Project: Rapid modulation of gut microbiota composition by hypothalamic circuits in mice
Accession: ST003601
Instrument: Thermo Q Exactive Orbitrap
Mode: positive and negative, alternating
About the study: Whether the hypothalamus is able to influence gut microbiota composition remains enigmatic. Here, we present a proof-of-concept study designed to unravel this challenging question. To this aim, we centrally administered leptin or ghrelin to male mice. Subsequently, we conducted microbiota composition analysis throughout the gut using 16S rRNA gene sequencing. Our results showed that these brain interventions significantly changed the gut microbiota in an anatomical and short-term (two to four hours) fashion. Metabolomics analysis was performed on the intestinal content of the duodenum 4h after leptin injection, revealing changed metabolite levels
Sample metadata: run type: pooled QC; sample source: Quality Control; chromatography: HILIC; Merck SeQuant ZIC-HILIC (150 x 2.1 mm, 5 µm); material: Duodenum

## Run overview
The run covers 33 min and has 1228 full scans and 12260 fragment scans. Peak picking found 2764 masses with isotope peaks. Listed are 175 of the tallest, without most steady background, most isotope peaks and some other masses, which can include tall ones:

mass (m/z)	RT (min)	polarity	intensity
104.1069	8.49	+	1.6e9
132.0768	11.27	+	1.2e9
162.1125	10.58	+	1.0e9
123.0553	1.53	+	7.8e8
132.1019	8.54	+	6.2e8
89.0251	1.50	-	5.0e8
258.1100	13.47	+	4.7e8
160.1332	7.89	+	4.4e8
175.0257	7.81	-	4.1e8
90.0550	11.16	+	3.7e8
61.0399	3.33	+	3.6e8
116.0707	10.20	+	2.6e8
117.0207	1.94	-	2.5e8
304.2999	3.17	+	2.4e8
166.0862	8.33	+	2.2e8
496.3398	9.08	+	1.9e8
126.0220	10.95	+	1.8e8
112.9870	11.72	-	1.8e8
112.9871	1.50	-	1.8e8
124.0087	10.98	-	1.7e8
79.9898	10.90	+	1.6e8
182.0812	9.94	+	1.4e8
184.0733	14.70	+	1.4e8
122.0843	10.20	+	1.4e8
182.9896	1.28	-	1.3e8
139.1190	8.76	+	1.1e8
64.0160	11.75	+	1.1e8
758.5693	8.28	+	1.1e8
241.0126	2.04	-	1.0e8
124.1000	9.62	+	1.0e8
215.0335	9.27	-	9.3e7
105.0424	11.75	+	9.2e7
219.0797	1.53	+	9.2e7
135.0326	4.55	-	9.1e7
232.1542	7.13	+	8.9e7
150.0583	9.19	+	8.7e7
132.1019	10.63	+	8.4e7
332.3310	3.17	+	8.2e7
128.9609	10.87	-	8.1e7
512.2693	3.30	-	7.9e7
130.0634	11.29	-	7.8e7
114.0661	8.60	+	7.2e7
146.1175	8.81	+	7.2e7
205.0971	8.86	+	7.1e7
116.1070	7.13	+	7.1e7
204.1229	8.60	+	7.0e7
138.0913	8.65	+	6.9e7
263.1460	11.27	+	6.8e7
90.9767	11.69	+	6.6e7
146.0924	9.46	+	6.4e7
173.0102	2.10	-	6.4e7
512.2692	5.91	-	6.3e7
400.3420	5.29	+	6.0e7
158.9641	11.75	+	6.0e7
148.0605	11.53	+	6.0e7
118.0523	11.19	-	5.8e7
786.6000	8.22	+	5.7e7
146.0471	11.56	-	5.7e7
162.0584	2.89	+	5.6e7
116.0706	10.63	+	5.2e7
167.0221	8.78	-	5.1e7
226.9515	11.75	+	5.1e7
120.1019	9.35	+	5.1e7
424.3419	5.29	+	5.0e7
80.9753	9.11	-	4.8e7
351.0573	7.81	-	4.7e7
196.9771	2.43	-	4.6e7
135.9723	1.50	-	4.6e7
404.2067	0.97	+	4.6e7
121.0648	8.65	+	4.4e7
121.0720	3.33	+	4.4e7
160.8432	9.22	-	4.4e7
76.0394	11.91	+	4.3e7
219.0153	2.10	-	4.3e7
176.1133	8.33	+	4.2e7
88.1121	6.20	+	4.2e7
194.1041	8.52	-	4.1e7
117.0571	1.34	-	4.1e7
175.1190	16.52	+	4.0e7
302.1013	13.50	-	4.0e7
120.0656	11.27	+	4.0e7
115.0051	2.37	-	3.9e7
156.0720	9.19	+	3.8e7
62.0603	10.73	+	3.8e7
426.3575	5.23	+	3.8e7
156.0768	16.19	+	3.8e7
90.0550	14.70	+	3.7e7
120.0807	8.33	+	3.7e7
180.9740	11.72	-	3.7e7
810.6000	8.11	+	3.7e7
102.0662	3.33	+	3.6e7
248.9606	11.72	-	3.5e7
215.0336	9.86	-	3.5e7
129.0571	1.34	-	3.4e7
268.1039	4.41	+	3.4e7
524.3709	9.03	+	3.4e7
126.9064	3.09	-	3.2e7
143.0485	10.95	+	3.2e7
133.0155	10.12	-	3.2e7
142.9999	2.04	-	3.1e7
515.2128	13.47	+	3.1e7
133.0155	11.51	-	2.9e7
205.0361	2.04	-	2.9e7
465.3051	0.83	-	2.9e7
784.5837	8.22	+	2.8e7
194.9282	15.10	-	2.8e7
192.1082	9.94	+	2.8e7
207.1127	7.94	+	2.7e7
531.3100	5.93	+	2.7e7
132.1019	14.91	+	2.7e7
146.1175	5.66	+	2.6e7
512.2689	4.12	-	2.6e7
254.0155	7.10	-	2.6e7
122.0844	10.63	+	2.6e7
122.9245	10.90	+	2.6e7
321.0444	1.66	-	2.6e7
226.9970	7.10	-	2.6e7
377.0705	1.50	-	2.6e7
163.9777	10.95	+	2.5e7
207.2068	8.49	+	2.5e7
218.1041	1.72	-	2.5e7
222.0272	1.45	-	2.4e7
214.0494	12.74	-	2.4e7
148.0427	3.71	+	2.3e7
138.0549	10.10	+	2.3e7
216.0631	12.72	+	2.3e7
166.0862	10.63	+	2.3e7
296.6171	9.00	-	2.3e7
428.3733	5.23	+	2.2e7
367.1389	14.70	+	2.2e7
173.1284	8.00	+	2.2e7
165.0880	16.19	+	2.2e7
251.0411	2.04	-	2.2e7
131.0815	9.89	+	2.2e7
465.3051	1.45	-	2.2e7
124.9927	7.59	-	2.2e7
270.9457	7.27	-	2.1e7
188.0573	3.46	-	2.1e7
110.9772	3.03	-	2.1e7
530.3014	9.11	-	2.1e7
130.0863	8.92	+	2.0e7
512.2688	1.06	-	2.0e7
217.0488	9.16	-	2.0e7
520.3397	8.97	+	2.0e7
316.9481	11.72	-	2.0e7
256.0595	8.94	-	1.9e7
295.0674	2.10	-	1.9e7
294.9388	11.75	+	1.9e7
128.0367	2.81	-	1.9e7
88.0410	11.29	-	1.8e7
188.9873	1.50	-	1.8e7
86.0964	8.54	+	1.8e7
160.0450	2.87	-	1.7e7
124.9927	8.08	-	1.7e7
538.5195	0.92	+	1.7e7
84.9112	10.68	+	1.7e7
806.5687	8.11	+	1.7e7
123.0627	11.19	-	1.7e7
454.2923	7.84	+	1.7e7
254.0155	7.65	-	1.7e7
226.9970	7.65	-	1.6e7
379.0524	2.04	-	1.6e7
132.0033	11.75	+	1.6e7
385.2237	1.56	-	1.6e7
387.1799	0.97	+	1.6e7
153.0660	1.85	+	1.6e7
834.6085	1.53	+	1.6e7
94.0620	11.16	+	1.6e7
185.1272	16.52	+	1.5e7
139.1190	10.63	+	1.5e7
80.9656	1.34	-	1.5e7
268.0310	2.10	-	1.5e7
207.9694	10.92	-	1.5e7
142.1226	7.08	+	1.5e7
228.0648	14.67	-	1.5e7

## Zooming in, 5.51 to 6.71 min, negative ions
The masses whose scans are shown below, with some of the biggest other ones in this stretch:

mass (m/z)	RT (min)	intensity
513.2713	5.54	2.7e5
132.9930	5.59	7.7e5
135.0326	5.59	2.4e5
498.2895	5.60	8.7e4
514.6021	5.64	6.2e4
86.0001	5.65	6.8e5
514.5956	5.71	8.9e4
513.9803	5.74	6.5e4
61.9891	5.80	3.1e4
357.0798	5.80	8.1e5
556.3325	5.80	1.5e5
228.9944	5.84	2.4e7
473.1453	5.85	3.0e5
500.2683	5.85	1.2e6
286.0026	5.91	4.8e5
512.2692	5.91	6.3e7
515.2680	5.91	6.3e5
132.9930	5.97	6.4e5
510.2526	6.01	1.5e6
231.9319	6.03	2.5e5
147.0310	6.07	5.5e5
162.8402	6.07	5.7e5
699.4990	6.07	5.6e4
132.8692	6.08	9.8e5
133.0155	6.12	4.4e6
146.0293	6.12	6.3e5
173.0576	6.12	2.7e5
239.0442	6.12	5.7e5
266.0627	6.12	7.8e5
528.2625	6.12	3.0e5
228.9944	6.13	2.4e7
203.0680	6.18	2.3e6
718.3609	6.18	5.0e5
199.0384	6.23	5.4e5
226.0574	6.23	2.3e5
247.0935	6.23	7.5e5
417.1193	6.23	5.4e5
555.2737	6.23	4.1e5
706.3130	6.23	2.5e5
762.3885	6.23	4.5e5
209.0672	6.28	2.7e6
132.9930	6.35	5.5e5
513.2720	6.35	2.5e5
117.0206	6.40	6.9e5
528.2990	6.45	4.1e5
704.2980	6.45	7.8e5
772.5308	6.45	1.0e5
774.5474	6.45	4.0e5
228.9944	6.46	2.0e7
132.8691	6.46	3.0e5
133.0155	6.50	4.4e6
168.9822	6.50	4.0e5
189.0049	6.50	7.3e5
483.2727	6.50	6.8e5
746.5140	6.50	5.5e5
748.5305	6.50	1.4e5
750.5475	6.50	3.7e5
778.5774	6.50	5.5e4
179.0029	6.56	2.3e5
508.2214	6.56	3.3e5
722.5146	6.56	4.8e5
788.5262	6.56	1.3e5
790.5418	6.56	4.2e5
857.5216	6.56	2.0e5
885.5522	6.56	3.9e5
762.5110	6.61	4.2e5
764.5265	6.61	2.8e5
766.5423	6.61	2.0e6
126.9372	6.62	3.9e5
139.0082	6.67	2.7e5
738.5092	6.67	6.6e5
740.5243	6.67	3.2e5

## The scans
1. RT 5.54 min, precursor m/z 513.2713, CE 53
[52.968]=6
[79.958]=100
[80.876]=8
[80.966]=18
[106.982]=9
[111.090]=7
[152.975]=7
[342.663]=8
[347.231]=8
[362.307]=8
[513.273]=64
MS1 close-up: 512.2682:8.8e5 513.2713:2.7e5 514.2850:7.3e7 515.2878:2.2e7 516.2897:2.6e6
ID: Likely formula C26H43NO7S ([M-H]-, ion C26H42NO7S-). Class: Steroids and steroid derivatives. What was isolated is the M+1 isotope of that ion.

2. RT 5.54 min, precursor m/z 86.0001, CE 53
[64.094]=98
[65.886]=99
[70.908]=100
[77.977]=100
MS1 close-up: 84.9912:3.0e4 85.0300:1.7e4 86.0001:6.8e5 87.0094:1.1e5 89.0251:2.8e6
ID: Likely inorganic or metal-containing ion.

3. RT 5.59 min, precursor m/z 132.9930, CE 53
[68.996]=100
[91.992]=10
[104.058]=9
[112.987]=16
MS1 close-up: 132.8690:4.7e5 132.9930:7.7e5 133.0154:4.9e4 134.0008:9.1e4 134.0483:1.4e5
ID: Ion formula probably C7HO3-. A better scan would help confirm this. Some main peaks are unassigned, so the spectrum may be mixed.

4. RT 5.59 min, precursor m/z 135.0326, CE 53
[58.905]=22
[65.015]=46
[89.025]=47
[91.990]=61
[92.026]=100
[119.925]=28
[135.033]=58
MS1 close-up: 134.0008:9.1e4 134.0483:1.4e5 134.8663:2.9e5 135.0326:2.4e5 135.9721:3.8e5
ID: Neutral losses: HNCO to 92.026. The spectrum may be mixed.

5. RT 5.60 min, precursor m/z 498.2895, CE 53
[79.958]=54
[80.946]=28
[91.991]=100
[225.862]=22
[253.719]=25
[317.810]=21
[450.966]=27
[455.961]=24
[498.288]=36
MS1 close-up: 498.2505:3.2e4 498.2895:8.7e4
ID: Ion formula probably C26H44NO6S-.
Ranked candidates for C26H45NO6S [M-H]-:
Taurodeoxycholic acid, CC(CCC(=O)NCCS(=O)(=O)O)C1CCC2C3CCC4CC(O)CCC4(C)C3CC(O)C12C: 0.30
none of these: 0.70

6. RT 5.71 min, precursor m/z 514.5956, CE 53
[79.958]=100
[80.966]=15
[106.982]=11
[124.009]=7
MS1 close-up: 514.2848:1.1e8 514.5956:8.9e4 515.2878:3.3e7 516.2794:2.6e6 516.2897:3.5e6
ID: Likely inorganic or metal-containing ion. The spectrum may be mixed.

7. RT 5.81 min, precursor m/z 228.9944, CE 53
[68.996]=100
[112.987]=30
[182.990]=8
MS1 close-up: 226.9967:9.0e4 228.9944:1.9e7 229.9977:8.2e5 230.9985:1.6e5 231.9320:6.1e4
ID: Ion formula probably C4H3F6O4-.
Annotated peaks:
m/z 68.996 CF3-
m/z 182.990 C3HF6O2-

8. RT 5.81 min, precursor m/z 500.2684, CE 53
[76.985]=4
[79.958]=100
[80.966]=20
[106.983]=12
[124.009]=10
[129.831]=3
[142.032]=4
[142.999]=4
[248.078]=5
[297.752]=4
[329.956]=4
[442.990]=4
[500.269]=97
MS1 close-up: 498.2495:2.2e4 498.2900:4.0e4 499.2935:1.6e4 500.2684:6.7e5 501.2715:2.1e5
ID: Likely CC(CC(=O)NCCS(=O)(=O)O)C1CCC2C3C(O)CC4CC(O)CCC4(C)C3CC(O)C12C or a close isomer (C25H43NO7S, [M-H]-). Class: Steroids and steroid derivatives.
Annotated peaks:
m/z 80.966 HO3S-
m/z 248.078 C9H14NO7-
m/z 500.269 C25H42NO7S- precursor
Ranked candidates for C25H43NO7S [M-H]-:
CC(CC(=O)NCCS(=O)(=O)O)C1CCC2C3C(O)CC4CC(O)CCC4(C)C3CC(O)C12C: 0.16
CC(CC(=O)NCCS(=O)(=O)O)C1CCC2C3C(O)C(O)C4CC(O)CCC4(C)C3CCC12C (in silico): 0.04
CC12CCC(O)CC1CC(O)C1C2CC(O)C2(C)C(CCCC(=O)NCCS(=O)(=O)O)CCC12: 0.03
none of these: 0.77

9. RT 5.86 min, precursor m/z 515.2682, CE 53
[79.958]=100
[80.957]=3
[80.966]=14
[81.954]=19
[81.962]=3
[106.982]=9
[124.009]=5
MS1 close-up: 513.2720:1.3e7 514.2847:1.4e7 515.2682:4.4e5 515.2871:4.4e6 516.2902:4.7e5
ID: Ion formula probably C26H43O8S-. Class: Steroids and steroid derivatives. The spectrum may be mixed.
Annotated peaks:
m/z 80.966 HO3S-
Ranked candidates for C26H44O8S [M-H]-:
CC(CCC(=O)OCCS(=O)(=O)O)C1CCC2C3C(O)CC4CC(O)CCC4(C)C3CC(O)C12C: 0.22
CC(CCC(=O)OCCS(=O)(=O)O)C1CCC2C3C(O)C(O)C4CC(O)CCC4(C)C3CCC12C (in silico): 0.03
none of these: 0.75

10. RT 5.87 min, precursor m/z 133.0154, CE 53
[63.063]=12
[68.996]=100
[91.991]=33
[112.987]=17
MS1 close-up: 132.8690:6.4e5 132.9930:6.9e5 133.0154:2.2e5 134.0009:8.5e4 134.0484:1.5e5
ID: Ion formula probably C5HN4O-. A better scan would help confirm this. Some main peaks are unassigned, so the spectrum may be mixed. The spectrum may be mixed.

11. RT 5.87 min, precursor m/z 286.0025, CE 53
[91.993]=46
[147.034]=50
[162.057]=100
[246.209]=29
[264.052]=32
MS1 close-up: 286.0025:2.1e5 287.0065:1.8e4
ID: Ion formula probably C10H8NO7S-. A better scan would help confirm this.

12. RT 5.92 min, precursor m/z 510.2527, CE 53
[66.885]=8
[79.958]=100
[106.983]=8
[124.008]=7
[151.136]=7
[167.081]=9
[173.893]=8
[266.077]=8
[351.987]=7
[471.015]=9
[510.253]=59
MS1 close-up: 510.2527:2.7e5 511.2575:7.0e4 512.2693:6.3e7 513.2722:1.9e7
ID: Ion formula probably C26H40NO7S-.
Annotated peaks:
m/z 124.008 C2H6NO3S-
m/z 510.253 C26H40NO7S- precursor

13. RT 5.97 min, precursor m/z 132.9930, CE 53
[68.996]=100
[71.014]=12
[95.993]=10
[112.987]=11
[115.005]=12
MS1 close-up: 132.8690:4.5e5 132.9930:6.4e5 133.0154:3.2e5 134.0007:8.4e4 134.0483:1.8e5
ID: Low-mass fragments fit 71.014 C3H3O2-. The spectrum may be mixed.

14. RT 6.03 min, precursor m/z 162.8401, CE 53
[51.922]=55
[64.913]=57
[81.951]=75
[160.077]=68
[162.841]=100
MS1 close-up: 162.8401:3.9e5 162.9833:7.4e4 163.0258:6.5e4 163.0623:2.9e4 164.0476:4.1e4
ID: Likely inorganic or metal-containing ion.

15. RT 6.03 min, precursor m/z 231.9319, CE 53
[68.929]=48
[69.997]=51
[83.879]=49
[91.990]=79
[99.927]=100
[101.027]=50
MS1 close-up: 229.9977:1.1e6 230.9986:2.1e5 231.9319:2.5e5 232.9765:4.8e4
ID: Likely inorganic or metal-containing ion. A better scan would help confirm this.

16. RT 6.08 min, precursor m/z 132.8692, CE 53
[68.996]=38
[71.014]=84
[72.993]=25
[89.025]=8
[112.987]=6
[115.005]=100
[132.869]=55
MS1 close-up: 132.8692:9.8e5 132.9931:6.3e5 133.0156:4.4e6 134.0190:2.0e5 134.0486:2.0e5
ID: Not annotated. The spectrum may be mixed.

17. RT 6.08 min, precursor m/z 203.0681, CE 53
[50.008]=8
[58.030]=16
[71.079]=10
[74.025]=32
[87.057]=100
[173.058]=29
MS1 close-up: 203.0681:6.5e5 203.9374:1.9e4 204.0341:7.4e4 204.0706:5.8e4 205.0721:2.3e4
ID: Ion formula probably C7H11N2O5-. Class: Carboxylic acids and derivatives.
Annotated peaks:
m/z 58.030 C2H4NO-
m/z 74.025 C2H4NO2-
m/z 87.057 C3H7N2O-
m/z 173.058 C6H9N2O4-
Ranked candidates for C7H12N2O5 [M-H]-:
2-[[(2S)-2-acetamido-3-hydroxypropanoyl]amino]acetic acid, CC(=O)NC(CO)C(=O)NCC(=O)O: 0.25
none of these: 0.75

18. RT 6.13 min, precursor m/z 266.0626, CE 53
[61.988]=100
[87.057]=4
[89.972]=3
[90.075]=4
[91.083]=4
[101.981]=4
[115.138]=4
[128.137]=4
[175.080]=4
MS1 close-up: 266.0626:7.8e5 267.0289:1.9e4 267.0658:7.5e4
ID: Appears at about the same time as scan 17, and the two masses fit one molecule, C7H12N2O5, as [M-H]- there and [M+NO3]- here. Without that clue: Ranked ion formulas (unconfirmed): C7H12N3O8- 0.23.

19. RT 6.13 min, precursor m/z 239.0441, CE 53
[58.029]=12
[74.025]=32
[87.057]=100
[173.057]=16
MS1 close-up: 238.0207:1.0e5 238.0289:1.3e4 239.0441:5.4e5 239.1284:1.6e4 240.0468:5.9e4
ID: Elutes with scan 17, and the two masses fit one molecule, C7H12N2O5, as [M-H]- there and [M+Cl]- here. [M+Cl]- of C7H12N2O5; a weak lead is 2-[[(2S)-2-acetamido-3-hydroxypropanoyl]amino]acetic acid, CC(=O)NC(CO)C(=O)NCC(=O)O or something close to it.
Annotated peaks:
m/z 58.029 C2H4NO-
m/z 74.025 C2H4NO2-
m/z 87.057 C3H7N2O-
m/z 173.057 C6H9N2O4-

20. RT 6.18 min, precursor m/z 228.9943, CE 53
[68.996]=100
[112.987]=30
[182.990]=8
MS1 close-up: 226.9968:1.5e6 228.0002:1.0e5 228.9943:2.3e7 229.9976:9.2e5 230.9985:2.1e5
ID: Ion formula probably C4H3F6O4-.
Annotated peaks:
m/z 68.996 CF3-
m/z 182.990 C3HF6O2-

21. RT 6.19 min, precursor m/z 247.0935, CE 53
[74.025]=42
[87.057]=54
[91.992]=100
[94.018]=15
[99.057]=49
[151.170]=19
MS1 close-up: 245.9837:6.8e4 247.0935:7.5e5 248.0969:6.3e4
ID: Likely formula C9H16N2O6 ([M-H]-, ion C9H15N2O6-). Class: Carboxylic acids and derivatives.
Annotated peaks:
m/z 74.025 C2H4NO2-
m/z 87.057 C3H7N2O-
m/z 94.018 C4H2N2O-•
m/z 99.057 C4H7N2O-

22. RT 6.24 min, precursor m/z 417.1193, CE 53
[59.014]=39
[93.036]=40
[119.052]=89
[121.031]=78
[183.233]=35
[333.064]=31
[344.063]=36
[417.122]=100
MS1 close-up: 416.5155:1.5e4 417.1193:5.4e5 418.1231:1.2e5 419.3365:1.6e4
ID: Ion formula probably C21H21O9-. A better scan would help confirm this.

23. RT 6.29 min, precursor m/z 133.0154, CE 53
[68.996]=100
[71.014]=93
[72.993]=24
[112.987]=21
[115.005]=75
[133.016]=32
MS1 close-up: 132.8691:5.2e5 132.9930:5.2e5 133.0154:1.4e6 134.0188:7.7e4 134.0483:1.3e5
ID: Ion formula probably C5HN4O-. A better scan would help confirm this. Some main peaks are unassigned, so the spectrum may be mixed.

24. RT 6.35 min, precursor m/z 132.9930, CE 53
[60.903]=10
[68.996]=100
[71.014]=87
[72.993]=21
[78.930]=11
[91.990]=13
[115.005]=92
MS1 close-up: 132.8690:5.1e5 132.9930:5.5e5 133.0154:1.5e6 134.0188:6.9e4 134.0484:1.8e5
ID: Low-mass fragments fit 71.014 C3H3O2-. The spectrum may be mixed.

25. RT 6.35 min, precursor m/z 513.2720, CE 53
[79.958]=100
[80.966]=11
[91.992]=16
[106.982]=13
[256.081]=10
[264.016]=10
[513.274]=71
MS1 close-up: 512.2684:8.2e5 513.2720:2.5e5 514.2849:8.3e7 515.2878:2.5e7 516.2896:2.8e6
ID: Likely formula C26H43NO7S ([M-H]-, ion C26H42NO7S-). Class: Steroids and steroid derivatives. What was isolated is the M+1 isotope of that ion.

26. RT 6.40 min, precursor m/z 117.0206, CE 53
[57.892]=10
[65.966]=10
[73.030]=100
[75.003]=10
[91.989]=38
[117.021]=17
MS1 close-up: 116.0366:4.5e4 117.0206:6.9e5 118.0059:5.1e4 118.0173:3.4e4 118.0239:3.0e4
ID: Neutral losses: CO2 to 73.030. Low-mass fragments fit 73.030 C3H5O2-.

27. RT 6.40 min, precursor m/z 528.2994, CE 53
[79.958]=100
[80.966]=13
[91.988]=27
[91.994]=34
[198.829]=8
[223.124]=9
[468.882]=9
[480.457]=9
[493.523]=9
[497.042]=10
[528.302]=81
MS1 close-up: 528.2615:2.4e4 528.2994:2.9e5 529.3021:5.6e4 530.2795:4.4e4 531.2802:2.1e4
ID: Ranked ion formulas (unconfirmed): C27H46NO7S- 0.09.

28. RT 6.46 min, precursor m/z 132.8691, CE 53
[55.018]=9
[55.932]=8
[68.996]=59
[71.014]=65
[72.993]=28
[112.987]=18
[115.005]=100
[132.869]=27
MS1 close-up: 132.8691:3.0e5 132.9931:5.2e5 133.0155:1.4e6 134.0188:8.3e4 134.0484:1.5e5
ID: Unknown. The spectrum may be mixed.

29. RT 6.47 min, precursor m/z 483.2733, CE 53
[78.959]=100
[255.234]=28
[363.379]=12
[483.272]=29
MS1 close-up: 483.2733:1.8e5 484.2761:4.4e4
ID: Tentatively the lipid LPG 16:0 (C22H45O9P, [M-H]-). A better scan would help confirm this.
Annotated peaks:
m/z 78.959 O3P-
m/z 483.272 C22H44O9P- precursor

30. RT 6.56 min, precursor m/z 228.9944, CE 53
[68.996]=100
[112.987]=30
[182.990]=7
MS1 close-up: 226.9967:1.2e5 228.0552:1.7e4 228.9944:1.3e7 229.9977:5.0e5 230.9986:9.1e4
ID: Ion formula probably C4H3F6O4-.
Annotated peaks:
m/z 68.996 CF3-
m/z 182.990 C3HF6O2-

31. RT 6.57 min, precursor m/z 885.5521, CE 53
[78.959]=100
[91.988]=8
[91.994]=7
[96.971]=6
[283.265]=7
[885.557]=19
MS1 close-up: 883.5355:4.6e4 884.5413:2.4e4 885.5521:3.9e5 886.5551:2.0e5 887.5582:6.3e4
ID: Likely the lipid PI 38:4 (C47H83O13P, [M-H]-).
Annotated peaks:
m/z 78.959 O3P-
m/z 96.971 H2O4P-
m/z 283.265 C18H35O2-
m/z 885.557 C47H82O13P- precursor

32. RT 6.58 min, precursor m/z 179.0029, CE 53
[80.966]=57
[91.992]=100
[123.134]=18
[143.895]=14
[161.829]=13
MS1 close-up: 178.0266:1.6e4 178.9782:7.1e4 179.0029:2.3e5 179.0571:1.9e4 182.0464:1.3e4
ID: Likely inorganic or metal-containing ion. A better scan would help confirm this.

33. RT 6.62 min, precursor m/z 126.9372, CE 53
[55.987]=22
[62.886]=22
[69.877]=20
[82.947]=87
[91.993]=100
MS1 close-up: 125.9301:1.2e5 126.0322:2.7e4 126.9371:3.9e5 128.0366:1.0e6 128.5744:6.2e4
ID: Likely inorganic or metal-containing ion.

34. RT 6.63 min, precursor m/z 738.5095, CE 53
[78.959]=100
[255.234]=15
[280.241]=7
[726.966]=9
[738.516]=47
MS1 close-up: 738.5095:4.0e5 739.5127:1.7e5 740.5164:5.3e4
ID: Ion formula probably C41H73NO8P-. A better scan would help confirm this.
Annotated peaks:
m/z 78.959 O3P-
m/z 255.234 C16H31O2-
m/z 738.516 C41H73NO8P- precursor

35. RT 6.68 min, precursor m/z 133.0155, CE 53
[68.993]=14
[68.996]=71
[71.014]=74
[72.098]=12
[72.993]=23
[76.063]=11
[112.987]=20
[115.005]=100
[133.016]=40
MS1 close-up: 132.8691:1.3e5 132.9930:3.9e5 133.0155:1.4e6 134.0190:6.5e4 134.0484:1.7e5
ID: Ion formula probably C5HN4O-. A better scan would help confirm this.

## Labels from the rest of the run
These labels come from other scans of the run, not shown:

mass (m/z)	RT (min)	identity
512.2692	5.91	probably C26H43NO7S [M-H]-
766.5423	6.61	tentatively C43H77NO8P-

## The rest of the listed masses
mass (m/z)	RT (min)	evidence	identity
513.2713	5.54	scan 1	perhaps an isotope peak of C26H42NO7S-
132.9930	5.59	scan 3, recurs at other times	tentatively C7HO3- (the spectrum may be mixed) (perhaps background, or a peak's tail)
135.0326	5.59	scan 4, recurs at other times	not assigned (perhaps background, or a peak's tail)
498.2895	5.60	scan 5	tentatively C26H44NO6S-
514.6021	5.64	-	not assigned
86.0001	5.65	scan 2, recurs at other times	probably an inorganic or metal-containing ion (perhaps background, or a peak's tail)
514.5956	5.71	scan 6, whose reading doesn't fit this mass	not assigned
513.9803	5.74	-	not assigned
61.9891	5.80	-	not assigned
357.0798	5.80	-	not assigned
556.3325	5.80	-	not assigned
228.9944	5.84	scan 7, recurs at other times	tentatively C4H3F6O4- (perhaps background, or a peak's tail)
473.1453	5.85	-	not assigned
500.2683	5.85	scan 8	likely CC(CC(=O)NCCS(=O)(=O)O)C1CCC2C3C(O)CC4CC(O)CCC4(C)C3CC(O)C12C or an isomer, C25H43NO7S [M-H]-
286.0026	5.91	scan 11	tentatively C10H8NO7S-
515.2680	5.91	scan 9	tentatively C26H43O8S- (the spectrum may be mixed)
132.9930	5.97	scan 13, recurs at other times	not assigned (perhaps background, or a peak's tail)
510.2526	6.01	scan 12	tentatively C26H40NO7S-
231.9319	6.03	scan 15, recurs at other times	probably an inorganic or metal-containing ion (perhaps background, or a peak's tail)
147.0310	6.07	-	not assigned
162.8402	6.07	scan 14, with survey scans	probably an isotope peak of 160.8431
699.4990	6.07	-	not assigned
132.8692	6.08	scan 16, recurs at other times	not assigned (perhaps background, or a peak's tail)
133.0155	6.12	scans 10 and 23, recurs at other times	tentatively C5HN4O- (the spectrum may be mixed) (perhaps background, or a peak's tail)
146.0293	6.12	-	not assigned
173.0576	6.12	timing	probably an in-source fragment of the molecule that gives 239.0442 (C7H12N2O5)
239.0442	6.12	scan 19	tentatively 2-[[(2S)-2-acetamido-3-hydroxypropanoyl]amino]acetic acid or an isomer, C7H12N2O5 [M+Cl]-
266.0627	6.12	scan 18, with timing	probably [M+NO3]- of the molecule that gives 239.0442 (C7H12N2O5)
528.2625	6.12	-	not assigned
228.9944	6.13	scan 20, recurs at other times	tentatively C4H3F6O4- (perhaps background, or a peak's tail)
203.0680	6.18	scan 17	tentatively C7H11N2O5-
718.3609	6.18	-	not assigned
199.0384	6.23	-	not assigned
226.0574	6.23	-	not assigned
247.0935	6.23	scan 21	probably C9H16N2O6 [M-H]-
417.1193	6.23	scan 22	tentatively C21H21O9-
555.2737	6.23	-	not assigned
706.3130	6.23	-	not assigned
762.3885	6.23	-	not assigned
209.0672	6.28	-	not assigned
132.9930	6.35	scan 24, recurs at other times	not assigned (perhaps background, or a peak's tail)
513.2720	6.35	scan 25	perhaps an isotope peak of C26H42NO7S-
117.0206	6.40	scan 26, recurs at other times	not assigned (perhaps background, or a peak's tail)
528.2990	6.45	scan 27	not assigned
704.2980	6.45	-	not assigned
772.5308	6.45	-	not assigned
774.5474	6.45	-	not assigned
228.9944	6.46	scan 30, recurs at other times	tentatively C4H3F6O4- (perhaps background, or a peak's tail)
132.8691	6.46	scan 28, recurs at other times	not assigned (perhaps background, or a peak's tail)
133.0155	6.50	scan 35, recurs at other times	tentatively C5HN4O- (perhaps background, or a peak's tail)
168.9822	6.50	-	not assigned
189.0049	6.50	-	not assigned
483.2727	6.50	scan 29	tentatively LPG 16:0, C22H45O9P [M-H]-
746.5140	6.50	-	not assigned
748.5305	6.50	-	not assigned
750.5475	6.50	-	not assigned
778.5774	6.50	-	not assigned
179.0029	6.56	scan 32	probably an inorganic or metal-containing ion
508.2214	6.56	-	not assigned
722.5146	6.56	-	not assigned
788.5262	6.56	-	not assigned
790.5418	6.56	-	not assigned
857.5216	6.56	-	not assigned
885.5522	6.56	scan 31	likely PI 38:4, C47H83O13P [M-H]-
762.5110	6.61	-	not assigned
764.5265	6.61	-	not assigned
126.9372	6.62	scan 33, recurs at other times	probably an inorganic or metal-containing ion (perhaps background, or a peak's tail)
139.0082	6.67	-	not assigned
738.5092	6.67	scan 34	tentatively C41H73NO8P-
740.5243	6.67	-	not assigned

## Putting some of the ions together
- At 6.12 min, 3 masses probably come from one molecule, tentatively 2-[[(2S)-2-acetamido-3-hydroxypropanoyl]amino]acetic acid or an isomer (C7H12N2O5): 239.0442 [M+Cl]-, 266.0627 [M+NO3]- and 173.0576 fragment.